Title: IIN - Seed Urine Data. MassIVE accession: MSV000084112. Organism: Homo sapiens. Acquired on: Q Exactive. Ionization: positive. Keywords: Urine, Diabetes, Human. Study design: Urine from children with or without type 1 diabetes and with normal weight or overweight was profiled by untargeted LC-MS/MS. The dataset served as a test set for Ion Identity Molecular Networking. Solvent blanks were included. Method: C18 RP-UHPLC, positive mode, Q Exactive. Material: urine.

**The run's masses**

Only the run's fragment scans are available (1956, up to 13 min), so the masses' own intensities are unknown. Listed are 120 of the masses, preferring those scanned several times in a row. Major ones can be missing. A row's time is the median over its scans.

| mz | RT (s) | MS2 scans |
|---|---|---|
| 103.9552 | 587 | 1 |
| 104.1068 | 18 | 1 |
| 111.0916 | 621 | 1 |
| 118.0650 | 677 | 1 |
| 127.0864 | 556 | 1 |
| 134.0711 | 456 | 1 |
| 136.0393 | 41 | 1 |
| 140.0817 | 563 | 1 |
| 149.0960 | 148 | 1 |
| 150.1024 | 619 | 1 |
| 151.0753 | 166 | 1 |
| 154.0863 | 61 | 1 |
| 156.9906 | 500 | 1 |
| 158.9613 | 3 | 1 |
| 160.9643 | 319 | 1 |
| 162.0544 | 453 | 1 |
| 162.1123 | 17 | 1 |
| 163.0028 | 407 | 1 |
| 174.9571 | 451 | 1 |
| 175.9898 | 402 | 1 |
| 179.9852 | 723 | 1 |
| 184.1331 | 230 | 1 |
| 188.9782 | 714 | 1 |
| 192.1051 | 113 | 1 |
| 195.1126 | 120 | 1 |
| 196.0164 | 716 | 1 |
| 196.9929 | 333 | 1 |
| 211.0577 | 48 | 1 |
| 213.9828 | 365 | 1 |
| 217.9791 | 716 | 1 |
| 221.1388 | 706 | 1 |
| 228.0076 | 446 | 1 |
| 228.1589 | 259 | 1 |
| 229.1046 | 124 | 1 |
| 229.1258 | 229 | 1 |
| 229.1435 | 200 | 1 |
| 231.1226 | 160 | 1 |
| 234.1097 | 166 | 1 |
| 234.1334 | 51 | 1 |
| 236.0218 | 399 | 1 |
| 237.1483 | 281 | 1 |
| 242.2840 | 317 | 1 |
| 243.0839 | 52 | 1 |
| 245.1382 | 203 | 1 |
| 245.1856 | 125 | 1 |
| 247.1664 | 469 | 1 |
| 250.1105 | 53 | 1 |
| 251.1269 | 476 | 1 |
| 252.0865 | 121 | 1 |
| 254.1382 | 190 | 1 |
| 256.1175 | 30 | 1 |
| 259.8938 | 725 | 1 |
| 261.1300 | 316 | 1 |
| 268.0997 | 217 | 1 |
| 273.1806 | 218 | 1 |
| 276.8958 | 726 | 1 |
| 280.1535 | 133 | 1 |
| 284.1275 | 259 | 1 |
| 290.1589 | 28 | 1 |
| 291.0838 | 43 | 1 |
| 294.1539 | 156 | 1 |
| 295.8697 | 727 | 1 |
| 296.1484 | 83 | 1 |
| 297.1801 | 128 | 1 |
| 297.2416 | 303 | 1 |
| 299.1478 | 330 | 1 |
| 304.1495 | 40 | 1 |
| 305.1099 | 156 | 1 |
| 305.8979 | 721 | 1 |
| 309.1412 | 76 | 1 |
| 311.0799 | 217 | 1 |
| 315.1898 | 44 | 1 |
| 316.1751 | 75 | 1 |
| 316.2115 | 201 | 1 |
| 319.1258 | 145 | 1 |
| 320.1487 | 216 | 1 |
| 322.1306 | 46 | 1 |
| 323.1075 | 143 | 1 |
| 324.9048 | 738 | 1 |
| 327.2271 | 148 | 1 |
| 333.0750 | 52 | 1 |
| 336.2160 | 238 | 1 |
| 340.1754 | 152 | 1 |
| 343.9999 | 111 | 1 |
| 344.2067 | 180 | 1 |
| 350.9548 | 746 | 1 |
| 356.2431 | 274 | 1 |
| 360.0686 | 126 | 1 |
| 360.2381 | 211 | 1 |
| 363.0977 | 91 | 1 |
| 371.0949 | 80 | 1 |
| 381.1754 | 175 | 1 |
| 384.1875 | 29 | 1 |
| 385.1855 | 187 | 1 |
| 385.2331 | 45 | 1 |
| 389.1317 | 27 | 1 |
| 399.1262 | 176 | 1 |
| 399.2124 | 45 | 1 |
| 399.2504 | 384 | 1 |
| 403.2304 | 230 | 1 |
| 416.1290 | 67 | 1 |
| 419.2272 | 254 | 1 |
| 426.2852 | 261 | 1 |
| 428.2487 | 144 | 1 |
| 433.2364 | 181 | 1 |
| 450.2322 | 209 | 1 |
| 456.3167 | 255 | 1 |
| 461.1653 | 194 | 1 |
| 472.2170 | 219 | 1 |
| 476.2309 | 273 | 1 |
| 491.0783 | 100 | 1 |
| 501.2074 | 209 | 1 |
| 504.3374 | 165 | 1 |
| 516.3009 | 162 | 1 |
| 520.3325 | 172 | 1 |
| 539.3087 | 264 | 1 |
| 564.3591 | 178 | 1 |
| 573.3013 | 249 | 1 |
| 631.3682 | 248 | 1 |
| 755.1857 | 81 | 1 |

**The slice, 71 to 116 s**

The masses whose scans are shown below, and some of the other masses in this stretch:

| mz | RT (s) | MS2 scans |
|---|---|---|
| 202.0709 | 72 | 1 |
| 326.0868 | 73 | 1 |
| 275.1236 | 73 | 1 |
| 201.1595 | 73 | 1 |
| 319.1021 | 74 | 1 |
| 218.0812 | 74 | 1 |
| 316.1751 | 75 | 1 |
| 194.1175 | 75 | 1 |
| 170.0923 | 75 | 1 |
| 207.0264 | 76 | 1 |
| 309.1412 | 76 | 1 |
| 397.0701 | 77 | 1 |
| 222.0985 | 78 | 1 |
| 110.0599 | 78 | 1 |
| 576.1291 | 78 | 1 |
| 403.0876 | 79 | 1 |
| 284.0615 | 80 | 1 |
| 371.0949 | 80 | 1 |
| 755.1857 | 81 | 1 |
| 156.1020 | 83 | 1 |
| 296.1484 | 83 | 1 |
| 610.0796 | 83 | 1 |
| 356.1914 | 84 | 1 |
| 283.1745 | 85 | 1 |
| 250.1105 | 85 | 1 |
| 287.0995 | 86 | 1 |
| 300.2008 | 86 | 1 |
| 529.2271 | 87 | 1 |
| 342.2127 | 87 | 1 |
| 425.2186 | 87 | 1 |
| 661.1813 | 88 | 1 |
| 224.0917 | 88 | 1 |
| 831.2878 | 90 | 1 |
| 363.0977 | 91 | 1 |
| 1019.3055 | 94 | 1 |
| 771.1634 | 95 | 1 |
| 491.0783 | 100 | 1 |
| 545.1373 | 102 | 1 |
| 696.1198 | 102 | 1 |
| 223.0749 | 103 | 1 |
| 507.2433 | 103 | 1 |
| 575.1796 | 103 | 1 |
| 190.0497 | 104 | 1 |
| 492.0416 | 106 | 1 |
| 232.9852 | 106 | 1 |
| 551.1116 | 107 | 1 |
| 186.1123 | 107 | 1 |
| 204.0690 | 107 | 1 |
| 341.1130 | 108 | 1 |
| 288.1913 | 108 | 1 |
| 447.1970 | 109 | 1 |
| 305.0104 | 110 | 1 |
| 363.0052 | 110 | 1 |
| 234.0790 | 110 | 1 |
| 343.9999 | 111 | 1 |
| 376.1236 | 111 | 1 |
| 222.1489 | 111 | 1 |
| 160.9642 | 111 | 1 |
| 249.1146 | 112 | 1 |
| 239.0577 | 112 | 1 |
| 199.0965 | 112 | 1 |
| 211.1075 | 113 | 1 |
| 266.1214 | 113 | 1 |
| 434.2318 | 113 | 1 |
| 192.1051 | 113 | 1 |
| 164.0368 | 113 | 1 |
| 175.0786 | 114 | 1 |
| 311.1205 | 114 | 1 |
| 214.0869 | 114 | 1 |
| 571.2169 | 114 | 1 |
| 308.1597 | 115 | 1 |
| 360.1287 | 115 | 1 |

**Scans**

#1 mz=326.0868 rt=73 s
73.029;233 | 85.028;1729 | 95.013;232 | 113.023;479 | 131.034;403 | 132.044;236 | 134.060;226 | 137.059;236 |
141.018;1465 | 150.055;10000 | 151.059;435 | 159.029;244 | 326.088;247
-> C14H16NO8+; most likely C14H15NO8 as [M+H]+. No structure assigned. Confidence 0.97. Class: Organooxygen compounds.
Assigned peaks:
  85.028 C4H5O2+
  113.023 C5H5O3+
  131.034 C5H7O4+ (C9H9NO4 lost)
  141.018 C6H5O4+ (C8H11NO4 lost)
  150.055 C8H8NO2+ (C6H8O6 lost)
  326.088 C14H16NO8+ (precursor)

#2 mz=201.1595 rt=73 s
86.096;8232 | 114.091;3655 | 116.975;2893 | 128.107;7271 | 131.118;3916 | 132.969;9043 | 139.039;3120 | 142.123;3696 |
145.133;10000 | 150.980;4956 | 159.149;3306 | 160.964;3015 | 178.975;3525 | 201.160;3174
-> C10H21N2O2+; most likely C10H20N2O2 as [M+H]+. No structure assigned. Confidence 0.93.
Assigned peaks:
  86.096 C5H12N+ (C5H9NO2 lost)
  114.091 C6H12NO+ (C4H9NO lost)
  128.107 C7H14NO+ (C3H7NO lost)
  131.118 C6H15N2O+ (C4H6O lost)
  142.123 C8H16NO+ (C2H5NO lost)
  145.133 C7H17N2O+ (C3H4O lost)
  159.149 C8H19N2O+ (C2H2O lost)
  201.160 C10H21N2O2+ (precursor)

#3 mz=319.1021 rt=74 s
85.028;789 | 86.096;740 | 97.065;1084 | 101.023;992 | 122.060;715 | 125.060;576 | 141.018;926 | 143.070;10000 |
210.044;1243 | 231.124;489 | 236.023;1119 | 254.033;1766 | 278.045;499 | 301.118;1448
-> Best ion formula, uncertain: C13H19O9+. Confidence 0.59.
Assigned peaks:
  85.028 C4H5O2+
  97.065 C6H9O+
  101.023 C4H5O3+
  125.060 C7H9O2+ (C6H10O7 lost)
  141.018 C6H5O4+ (C7H14O5 lost)
  143.070 C7H11O3+ (C6H8O6 lost)

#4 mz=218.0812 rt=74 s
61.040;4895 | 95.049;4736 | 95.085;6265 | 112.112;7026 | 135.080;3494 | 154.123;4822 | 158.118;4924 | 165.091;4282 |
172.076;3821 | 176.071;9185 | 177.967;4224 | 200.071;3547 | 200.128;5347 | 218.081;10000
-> Best ion formula, uncertain: C12H12NO3+.

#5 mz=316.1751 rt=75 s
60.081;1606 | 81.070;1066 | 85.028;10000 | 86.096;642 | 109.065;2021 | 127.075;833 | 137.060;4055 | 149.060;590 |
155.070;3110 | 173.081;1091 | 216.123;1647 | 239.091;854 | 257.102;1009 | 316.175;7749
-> [M+H]+ of CAR 8:2;O2, C15H25NO6 (rule-based lipid annotation).
Assigned peaks:
  60.081 C3H10N+
  81.070 C6H9+
  85.028 C4H5O2+
  86.096 C5H12N+
  109.065 C7H9O+
  127.075 C7H11O2+ (C8H15NO4 lost)
  137.060 C8H9O2+ (C7H17NO4 lost)
  149.060 C9H9O2+
  155.070 C8H11O3+ (C7H15NO3 lost)
  173.081 C8H13O4+ (C7H13NO2 lost)
  216.123 C10H18NO4+ (C5H8O2 lost)
  239.091 C12H15O5+
  257.102 C12H17O6+ (C3H9N lost)
  316.175 C15H26NO6+ (precursor)

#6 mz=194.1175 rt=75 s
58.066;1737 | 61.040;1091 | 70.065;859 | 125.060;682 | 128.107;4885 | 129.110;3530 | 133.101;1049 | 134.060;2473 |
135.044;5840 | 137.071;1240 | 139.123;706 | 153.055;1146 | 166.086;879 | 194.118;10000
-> Composition C11H16NO2+; not identified further. Confidence 0.97.
Assigned peaks:
  58.066 C3H8N+ (C8H8O2 lost)
  70.065 C4H8N+ (C7H8O2 lost)
  125.060 C7H9O2+ (C4H7N lost)
  128.107 C7H14NO+ (C4H2O lost)
  133.101 C10H13+ (CH3NO2 lost)
  134.060 C8H8NO+ (C3H8O lost)
  135.044 C8H7O2+ (C3H9N lost)
  166.086 C9H12NO2+ (C2H4 lost)
  194.118 C11H16NO2+ (precursor)

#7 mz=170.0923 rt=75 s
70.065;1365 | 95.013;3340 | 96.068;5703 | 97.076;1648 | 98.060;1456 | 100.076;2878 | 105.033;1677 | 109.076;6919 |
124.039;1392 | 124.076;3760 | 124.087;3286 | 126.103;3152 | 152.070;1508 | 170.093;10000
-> C7H12N3O2+; most likely C7H11N3O2 as [M+H]+. No structure assigned. Confidence 0.97.
Assigned peaks:
  70.065 C4H8N+ (C3H4N2O2 lost)
  95.013 C5H3O2+ (C2H9N3 lost)
  97.076 C5H9N2+ (C2H3NO2 lost)
  98.060 C5H8NO+ (C2H4N2O lost)
  100.076 C5H10NO+ (C2H2N2O lost)
  109.076 C6H9N2+ (CH3NO2 lost)
  124.039 C6H6NO2+ (CH6N2 lost)
  124.087 C6H10N3+ (CH2O2 lost)
  126.103 C6H12N3+ (CO2 lost)
  170.093 C7H12N3O2+ (precursor)
Ranked candidates for C7H11N3O2 [M+H]+:
  3-methylhistidine, Cn1cncc1CC(N)C(=O)O 43%
  1-Methyl-L-histidine, Cn1cnc(CC(N)C(=O)O)c1 11%
  none of these 46%

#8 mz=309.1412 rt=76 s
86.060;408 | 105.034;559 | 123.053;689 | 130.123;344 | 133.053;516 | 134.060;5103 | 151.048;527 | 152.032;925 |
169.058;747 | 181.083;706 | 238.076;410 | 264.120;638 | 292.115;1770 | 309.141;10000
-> C13H22N2NaO5+; most likely C13H22N2O5 as [M+Na]+. No structure assigned. Confidence 0.78. Class: Carboxylic acids and derivatives.
Assigned peaks:
  86.060 C4H8NO+
  105.034 C7H5O+
  123.053 C4H8N2NaO+ (C9H14O4 lost)
  130.123 C7H16NO+ (C6H6NNaO4 lost)
  133.053 C8H7NO+•
  134.060 C8H8NO+
  151.048 C5H8N2NaO2+ (C8H14O3 lost)
  152.032 C5H7NNaO3+ (C8H15NO2 lost)
  169.058 C5H10N2NaO3+ (C8H12O2 lost)
  181.083 C8H14NaO3+ (C5H8N2O2 lost)
  264.120 C12H19NNaO4+ (CH3NO lost)
  292.115 C13H19NNaO5+ (NH3 lost)
  309.141 C13H22N2NaO5+ (precursor)

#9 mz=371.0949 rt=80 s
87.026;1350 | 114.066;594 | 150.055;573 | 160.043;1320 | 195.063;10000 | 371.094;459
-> Best ion formula, uncertain: C14H20NaO10+. Another ion of the same compound would help confirm this. Confidence 0.67.
Assigned peaks:
  195.063 C8H12NaO4+ (C6H8O6 lost)
  371.094 C14H20NaO10+ (precursor)

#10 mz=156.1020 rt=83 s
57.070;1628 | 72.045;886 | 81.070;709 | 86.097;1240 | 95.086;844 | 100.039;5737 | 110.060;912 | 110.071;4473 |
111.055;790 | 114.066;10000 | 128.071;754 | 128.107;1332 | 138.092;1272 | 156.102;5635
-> Composition C8H14NO2+; not identified further.

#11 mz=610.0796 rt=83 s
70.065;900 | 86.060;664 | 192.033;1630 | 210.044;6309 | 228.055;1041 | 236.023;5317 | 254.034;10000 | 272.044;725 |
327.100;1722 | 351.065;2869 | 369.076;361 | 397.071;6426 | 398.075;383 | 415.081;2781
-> Low-mass fragments fit 86.060 C4H8NO+, 70.065 C4H8N+.

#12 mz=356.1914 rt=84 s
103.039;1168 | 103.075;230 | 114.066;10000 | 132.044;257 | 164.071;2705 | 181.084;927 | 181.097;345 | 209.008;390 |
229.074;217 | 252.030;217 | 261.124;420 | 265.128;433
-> Composition C14H30NO9+; not identified further. A better scan would help confirm this.

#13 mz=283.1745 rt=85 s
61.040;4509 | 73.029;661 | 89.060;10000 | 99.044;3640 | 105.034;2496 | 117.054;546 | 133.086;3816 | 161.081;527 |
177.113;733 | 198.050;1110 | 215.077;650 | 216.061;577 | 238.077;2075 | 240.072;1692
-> Likely Hexaethylene glycol, OCCOCCOCCOCCOCCOCCO or a close isomer (C12H26O7, [M+H]+). Confidence 0.76.
Assigned peaks:
  73.029 C3H5O2+
  89.060 C4H9O2+ (C8H18O5 lost)
  99.044 C5H7O2+
  105.034 C7H5O+
  117.054 C5H9O3+
  133.086 C6H13O3+ (C6H14O4 lost)
  177.113 C8H17O4+ (C4H10O3 lost)
Ranked candidates for C12H26O7 [M+H]+:
  Hexaethylene glycol, OCCOCCOCCOCCOCCOCCO 49%
  none of these 51%

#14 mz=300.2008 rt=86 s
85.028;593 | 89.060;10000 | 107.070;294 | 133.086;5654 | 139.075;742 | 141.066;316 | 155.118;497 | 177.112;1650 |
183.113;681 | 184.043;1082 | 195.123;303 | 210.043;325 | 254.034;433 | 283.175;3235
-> Comes out with scan 13, and the two masses fit one molecule, C12H26O7, as [M+H]+ there and [M+NH4]+ here. [M+NH4]+ of C12H26O7, probably Hexaethylene glycol, OCCOCCOCCOCCOCCOCCO. Confidence 0.75.
Assigned peaks:
  85.028 C4H5O2+
  89.060 C4H9O2+ (*CCOCCO)
  133.086 C6H13O3+ (*CCOCCOCCO)
  139.075 C8H11O2+
  283.175 C12H27O7+ (NH3 lost)
Ranked candidates for C12H26O7 [M+NH4]+:
  Hexaethylene glycol, OCCOCCOCCOCCOCCOCCO 75%
  none of these 25%

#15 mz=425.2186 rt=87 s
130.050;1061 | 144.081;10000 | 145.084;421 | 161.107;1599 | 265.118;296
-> Low-mass fragments fit 161.107 C10H13N2+, 144.081 C10H10N+, 130.050 C5H8NO3+. Formula candidates: C23H29N4O4+ 0.46.

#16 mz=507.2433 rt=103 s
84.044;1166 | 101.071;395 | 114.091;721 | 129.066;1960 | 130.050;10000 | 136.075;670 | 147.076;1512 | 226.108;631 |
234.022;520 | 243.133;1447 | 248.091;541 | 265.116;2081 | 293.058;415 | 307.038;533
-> Best ion formula, uncertain: C22H36N4NaO8+. A better scan would help confirm this. Confidence 0.75.
Assigned peaks:
  84.044 C4H6NO+
  114.091 C6H12NO+
  129.066 C5H9N2O2+
  130.050 C5H8NO3+
  136.075 C8H10NO+
  147.076 C5H11N2O3+
  226.108 C11H16NO4+
  234.022 C5H9NNaO8+
  243.133 C11H19N2O4+
  248.091 C13H14NO4+
  265.116 C11H18N2NaO4+

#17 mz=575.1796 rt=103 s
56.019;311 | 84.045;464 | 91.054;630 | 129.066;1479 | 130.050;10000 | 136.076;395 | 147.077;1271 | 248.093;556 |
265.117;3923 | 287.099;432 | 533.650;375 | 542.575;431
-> Low-mass fragments fit 147.077 C5H11N2O3+, 130.050 C5H8NO3+, 129.066 C5H9N2O2+, 91.054 C7H7+.

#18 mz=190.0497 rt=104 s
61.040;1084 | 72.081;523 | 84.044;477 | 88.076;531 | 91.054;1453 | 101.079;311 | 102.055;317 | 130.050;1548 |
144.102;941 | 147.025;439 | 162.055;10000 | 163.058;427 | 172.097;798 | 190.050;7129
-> C10H8NO3+; most likely C10H7NO3 as [M+H]+. No structure assigned. Confidence 0.86.
Assigned peaks:
  91.054 C7H7+ (C3HNO3 lost)
  162.055 C9H8NO2+ (CO lost)
  190.050 C10H8NO3+ (precursor)
Ranked candidates for C10H7NO3 [M+H]+:
  Kynurenic acid, O=C(O)c1cc(=O)c2ccccc2[nH]1 36%
  8-hydroxy-2-quinolinecarboxylic acid, O=C(O)c1ccc2cccc(O)c2n1 4%
  none of these 60%

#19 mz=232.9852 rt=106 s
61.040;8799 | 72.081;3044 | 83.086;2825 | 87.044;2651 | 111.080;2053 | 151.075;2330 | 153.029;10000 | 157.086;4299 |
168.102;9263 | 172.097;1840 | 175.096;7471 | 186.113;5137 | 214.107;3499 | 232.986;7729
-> Precursor loses SO3 to 153.029.

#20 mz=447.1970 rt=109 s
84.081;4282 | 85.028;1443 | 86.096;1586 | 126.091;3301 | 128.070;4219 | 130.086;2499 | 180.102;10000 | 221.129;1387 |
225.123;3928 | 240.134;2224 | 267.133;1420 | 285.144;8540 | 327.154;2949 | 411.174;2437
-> Best ion formula, uncertain: C19H31N2O10+. Another ion of the same compound would help confirm this. Confidence 0.52.
Assigned peaks:
  84.081 C5H10N+
  85.028 C4H5O2+
  86.096 C5H12N+
  126.091 C7H12NO+
  128.070 C6H10NO2+
  130.086 C6H12NO2+
  180.102 C10H14NO2+
  221.129 C12H17N2O2+
  225.123 C11H17N2O3+
  285.144 C13H21N2O5+ (C6H10O5 lost)
  327.154 C15H23N2O6+ (C4H8O4 lost)

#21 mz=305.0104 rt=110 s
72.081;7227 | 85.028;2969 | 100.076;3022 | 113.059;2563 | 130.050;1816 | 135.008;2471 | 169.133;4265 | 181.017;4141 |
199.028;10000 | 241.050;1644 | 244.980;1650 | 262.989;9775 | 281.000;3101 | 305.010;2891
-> Low-mass fragments fit 100.076 C5H10NO+, 85.028 C4H5O2+, 72.081 C4H10N+. Formula candidates: C9H10ClN4O4S+ 0.40.

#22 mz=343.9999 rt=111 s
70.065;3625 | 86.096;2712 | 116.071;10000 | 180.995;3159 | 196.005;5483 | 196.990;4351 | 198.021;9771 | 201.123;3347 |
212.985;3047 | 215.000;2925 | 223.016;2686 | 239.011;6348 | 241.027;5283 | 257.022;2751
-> Likely iron adduct ion: FeC18H10NO3+. Confidence 0.60.

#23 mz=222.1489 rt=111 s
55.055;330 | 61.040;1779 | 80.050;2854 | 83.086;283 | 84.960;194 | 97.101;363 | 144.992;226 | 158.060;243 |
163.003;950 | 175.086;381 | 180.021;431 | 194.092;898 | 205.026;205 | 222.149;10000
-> [M]+ of C13H20NO2, probably 8-pyridin-1-ium-1-yloctanoic acid, O=C(O)CCCCCCC[n+]1ccccc1.

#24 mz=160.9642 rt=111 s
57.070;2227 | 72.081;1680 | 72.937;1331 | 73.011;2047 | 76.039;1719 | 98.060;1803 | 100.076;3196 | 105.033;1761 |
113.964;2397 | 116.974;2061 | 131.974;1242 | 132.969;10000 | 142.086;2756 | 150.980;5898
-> Precursor loses CO to 132.969, CO2 to 116.974.

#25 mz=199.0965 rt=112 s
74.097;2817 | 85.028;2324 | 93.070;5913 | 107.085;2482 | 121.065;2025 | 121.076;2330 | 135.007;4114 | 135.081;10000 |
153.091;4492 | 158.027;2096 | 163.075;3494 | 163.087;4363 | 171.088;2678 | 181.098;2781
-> Precursor loses 2 H2O to 163.075, CH2O2 to 153.091, CH2O2 + H2O to 135.081. Low-mass fragments fit 135.081 C9H11O+, 121.076 C7H9N2+, 121.065 C8H9O+, 107.085 C8H11+, 93.070 C7H9+, 85.028 C4H5O2+.

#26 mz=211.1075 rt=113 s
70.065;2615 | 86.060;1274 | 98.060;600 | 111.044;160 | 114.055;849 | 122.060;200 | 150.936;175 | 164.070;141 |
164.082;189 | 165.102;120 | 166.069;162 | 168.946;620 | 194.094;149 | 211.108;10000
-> Tentatively Cyclic-Pro-hyp, O=C1C2CC(O)CN2C(=O)C2CCCN12 or a related isomer (C10H14N2O3, [M+H]+). Confidence 0.60. Class: Carboxylic acids and derivatives.
Assigned peaks:
  70.065 C4H8N+ (C6H7NO3 lost)
  86.060 C4H8NO+ (C6H7NO2 lost)
  98.060 C5H8NO+ (C5H7NO2 lost)
  111.044 C6H7O2+ (C4H8N2O lost)
  114.055 C5H8NO2+ (C5H7NO lost)
  122.060 C7H8NO+ (C3H7NO2 lost)
  164.070 C9H10NO2+ (CH5NO lost)
  165.102 C9H13N2O+ (CH2O2 lost)
  211.108 C10H15N2O3+ (precursor)

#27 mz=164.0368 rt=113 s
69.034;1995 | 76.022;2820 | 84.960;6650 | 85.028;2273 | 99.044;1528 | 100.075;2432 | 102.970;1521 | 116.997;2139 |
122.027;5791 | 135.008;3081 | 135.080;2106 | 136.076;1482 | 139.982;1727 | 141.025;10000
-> C5H10NO3S+; most likely C5H9NO3S as [M+H]+. No structure assigned.

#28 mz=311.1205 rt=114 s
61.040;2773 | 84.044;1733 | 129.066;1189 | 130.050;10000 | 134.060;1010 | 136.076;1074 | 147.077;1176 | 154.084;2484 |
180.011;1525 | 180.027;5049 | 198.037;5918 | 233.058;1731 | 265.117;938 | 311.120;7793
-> C12H20N2NaO6+; most likely C12H20N2O6 as [M+Na]+. No structure assigned. Confidence 0.73.
Assigned peaks:
  84.044 C4H6NO+
  129.066 C5H9N2O2+ (C7H11NaO4 lost)
  130.050 C5H8NO3+ (C7H12NNaO3 lost)
  134.060 C8H8NO+
  136.076 C8H10NO+ (C4H10NNaO5 lost)
  147.077 C5H11N2O3+ (C7H9NaO3 lost)
  154.084 C6H13NNaO2+ (C6H7NO4 lost)
  180.027 C6H7NNaO4+ (C6H13NO2 lost)
  198.037 C6H9NNaO5+ (C6H11NO lost)
  311.120 C12H20N2NaO6+ (precursor)

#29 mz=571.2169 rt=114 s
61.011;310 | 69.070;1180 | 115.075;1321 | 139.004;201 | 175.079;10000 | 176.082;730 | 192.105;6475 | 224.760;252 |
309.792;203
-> Low-mass fragments fit 115.075 C6H11O2+, 69.070 C5H9+.

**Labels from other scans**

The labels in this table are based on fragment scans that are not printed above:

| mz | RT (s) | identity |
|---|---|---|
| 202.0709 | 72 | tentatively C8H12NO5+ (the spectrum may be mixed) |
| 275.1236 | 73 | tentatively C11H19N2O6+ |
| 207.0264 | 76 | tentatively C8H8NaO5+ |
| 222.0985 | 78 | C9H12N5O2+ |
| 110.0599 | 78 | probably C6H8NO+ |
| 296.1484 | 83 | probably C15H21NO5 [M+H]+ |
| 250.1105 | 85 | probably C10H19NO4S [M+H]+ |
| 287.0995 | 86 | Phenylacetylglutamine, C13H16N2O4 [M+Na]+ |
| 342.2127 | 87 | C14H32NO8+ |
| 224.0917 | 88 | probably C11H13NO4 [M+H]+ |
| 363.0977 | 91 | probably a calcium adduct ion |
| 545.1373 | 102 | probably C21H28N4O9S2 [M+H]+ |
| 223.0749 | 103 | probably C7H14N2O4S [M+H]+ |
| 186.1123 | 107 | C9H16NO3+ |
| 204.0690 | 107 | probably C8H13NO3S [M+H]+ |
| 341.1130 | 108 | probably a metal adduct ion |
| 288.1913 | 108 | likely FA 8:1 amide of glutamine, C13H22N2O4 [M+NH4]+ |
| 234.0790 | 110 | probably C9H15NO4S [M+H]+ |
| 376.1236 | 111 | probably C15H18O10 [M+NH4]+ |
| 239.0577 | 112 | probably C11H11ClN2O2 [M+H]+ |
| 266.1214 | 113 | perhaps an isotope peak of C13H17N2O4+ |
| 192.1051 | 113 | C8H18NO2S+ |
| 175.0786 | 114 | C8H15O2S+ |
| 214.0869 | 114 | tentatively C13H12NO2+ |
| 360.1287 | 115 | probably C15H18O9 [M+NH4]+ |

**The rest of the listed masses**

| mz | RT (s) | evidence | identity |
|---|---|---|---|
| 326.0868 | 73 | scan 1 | probably C14H15NO8 [M+H]+ |
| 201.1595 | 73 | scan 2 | probably C10H20N2O2 [M+H]+ |
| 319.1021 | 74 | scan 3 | tentatively C13H19O9+ |
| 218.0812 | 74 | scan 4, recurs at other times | tentatively C12H12NO3+ (perhaps background, or a peak's tail) |
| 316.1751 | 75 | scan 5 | CAR 8:2;O2, C15H25NO6 [M+H]+ |
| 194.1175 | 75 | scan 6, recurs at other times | C11H16NO2+ (perhaps background, or a peak's tail) |
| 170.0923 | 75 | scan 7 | probably C7H11N3O2 [M+H]+ |
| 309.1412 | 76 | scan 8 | probably C13H22N2O5 [M+Na]+ |
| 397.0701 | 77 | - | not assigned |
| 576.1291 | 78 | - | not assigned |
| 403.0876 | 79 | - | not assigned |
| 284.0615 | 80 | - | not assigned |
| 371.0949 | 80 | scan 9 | tentatively C14H20NaO10+ |
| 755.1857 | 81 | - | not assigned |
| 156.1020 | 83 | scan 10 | probably C8H14NO2+ |
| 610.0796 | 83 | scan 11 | not assigned |
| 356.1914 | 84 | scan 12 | probably C14H30NO9+ |
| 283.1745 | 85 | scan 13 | likely Hexaethylene glycol or an isomer, C12H26O7 [M+H]+, usually a lab contaminant |
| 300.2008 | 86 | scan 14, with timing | probably [M+NH4]+ of the molecule that gives 283.1745 (likely Hexaethylene glycol or an isomer), usually a lab contaminant |
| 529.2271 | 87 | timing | probably [2M+H]+ of the molecule that gives 287.0995 (Phenylacetylglutamine) |
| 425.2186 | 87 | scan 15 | not assigned |
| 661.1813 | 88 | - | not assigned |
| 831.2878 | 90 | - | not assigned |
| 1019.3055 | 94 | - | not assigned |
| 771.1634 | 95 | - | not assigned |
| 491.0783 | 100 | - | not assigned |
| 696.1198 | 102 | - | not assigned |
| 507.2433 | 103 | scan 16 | tentatively C22H36N4NaO8+ |
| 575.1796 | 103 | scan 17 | not assigned |
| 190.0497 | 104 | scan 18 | probably C10H7NO3 [M+H]+ |
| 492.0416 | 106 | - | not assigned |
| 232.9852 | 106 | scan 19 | not assigned |
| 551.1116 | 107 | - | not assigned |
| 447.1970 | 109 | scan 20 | tentatively C19H31N2O10+ |
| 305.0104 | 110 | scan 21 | not assigned |
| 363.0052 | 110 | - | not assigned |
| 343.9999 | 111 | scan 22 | probably an iron adduct ion |
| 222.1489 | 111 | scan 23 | likely 8-pyridin-1-ium-1-yloctanoic acid, C13H20NO2 [M]+ |
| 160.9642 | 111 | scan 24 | not assigned |
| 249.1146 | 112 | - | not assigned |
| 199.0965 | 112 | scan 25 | not assigned |
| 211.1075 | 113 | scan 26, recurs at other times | tentatively Cyclic-Pro-hyp or an isomer, C10H14N2O3 [M+H]+ (perhaps background, or a peak's tail) |
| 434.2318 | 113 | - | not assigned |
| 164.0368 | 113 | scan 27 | probably C5H9NO3S [M+H]+ |
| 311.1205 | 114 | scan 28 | probably C12H20N2O6 [M+Na]+ |
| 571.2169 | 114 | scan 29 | not assigned |
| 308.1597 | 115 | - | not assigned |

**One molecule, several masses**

- At 85 s, 2 masses probably come from one molecule, likely Hexaethylene glycol or an isomer (C12H26O7), usually a lab contaminant: 283.1745 [M+H]+ and 300.2008 [M+NH4]+.
- At 86 s, 2 masses probably come from one molecule, Phenylacetylglutamine (C13H16N2O4): 287.0995 [M+Na]+ and 529.2271 [2M+H]+.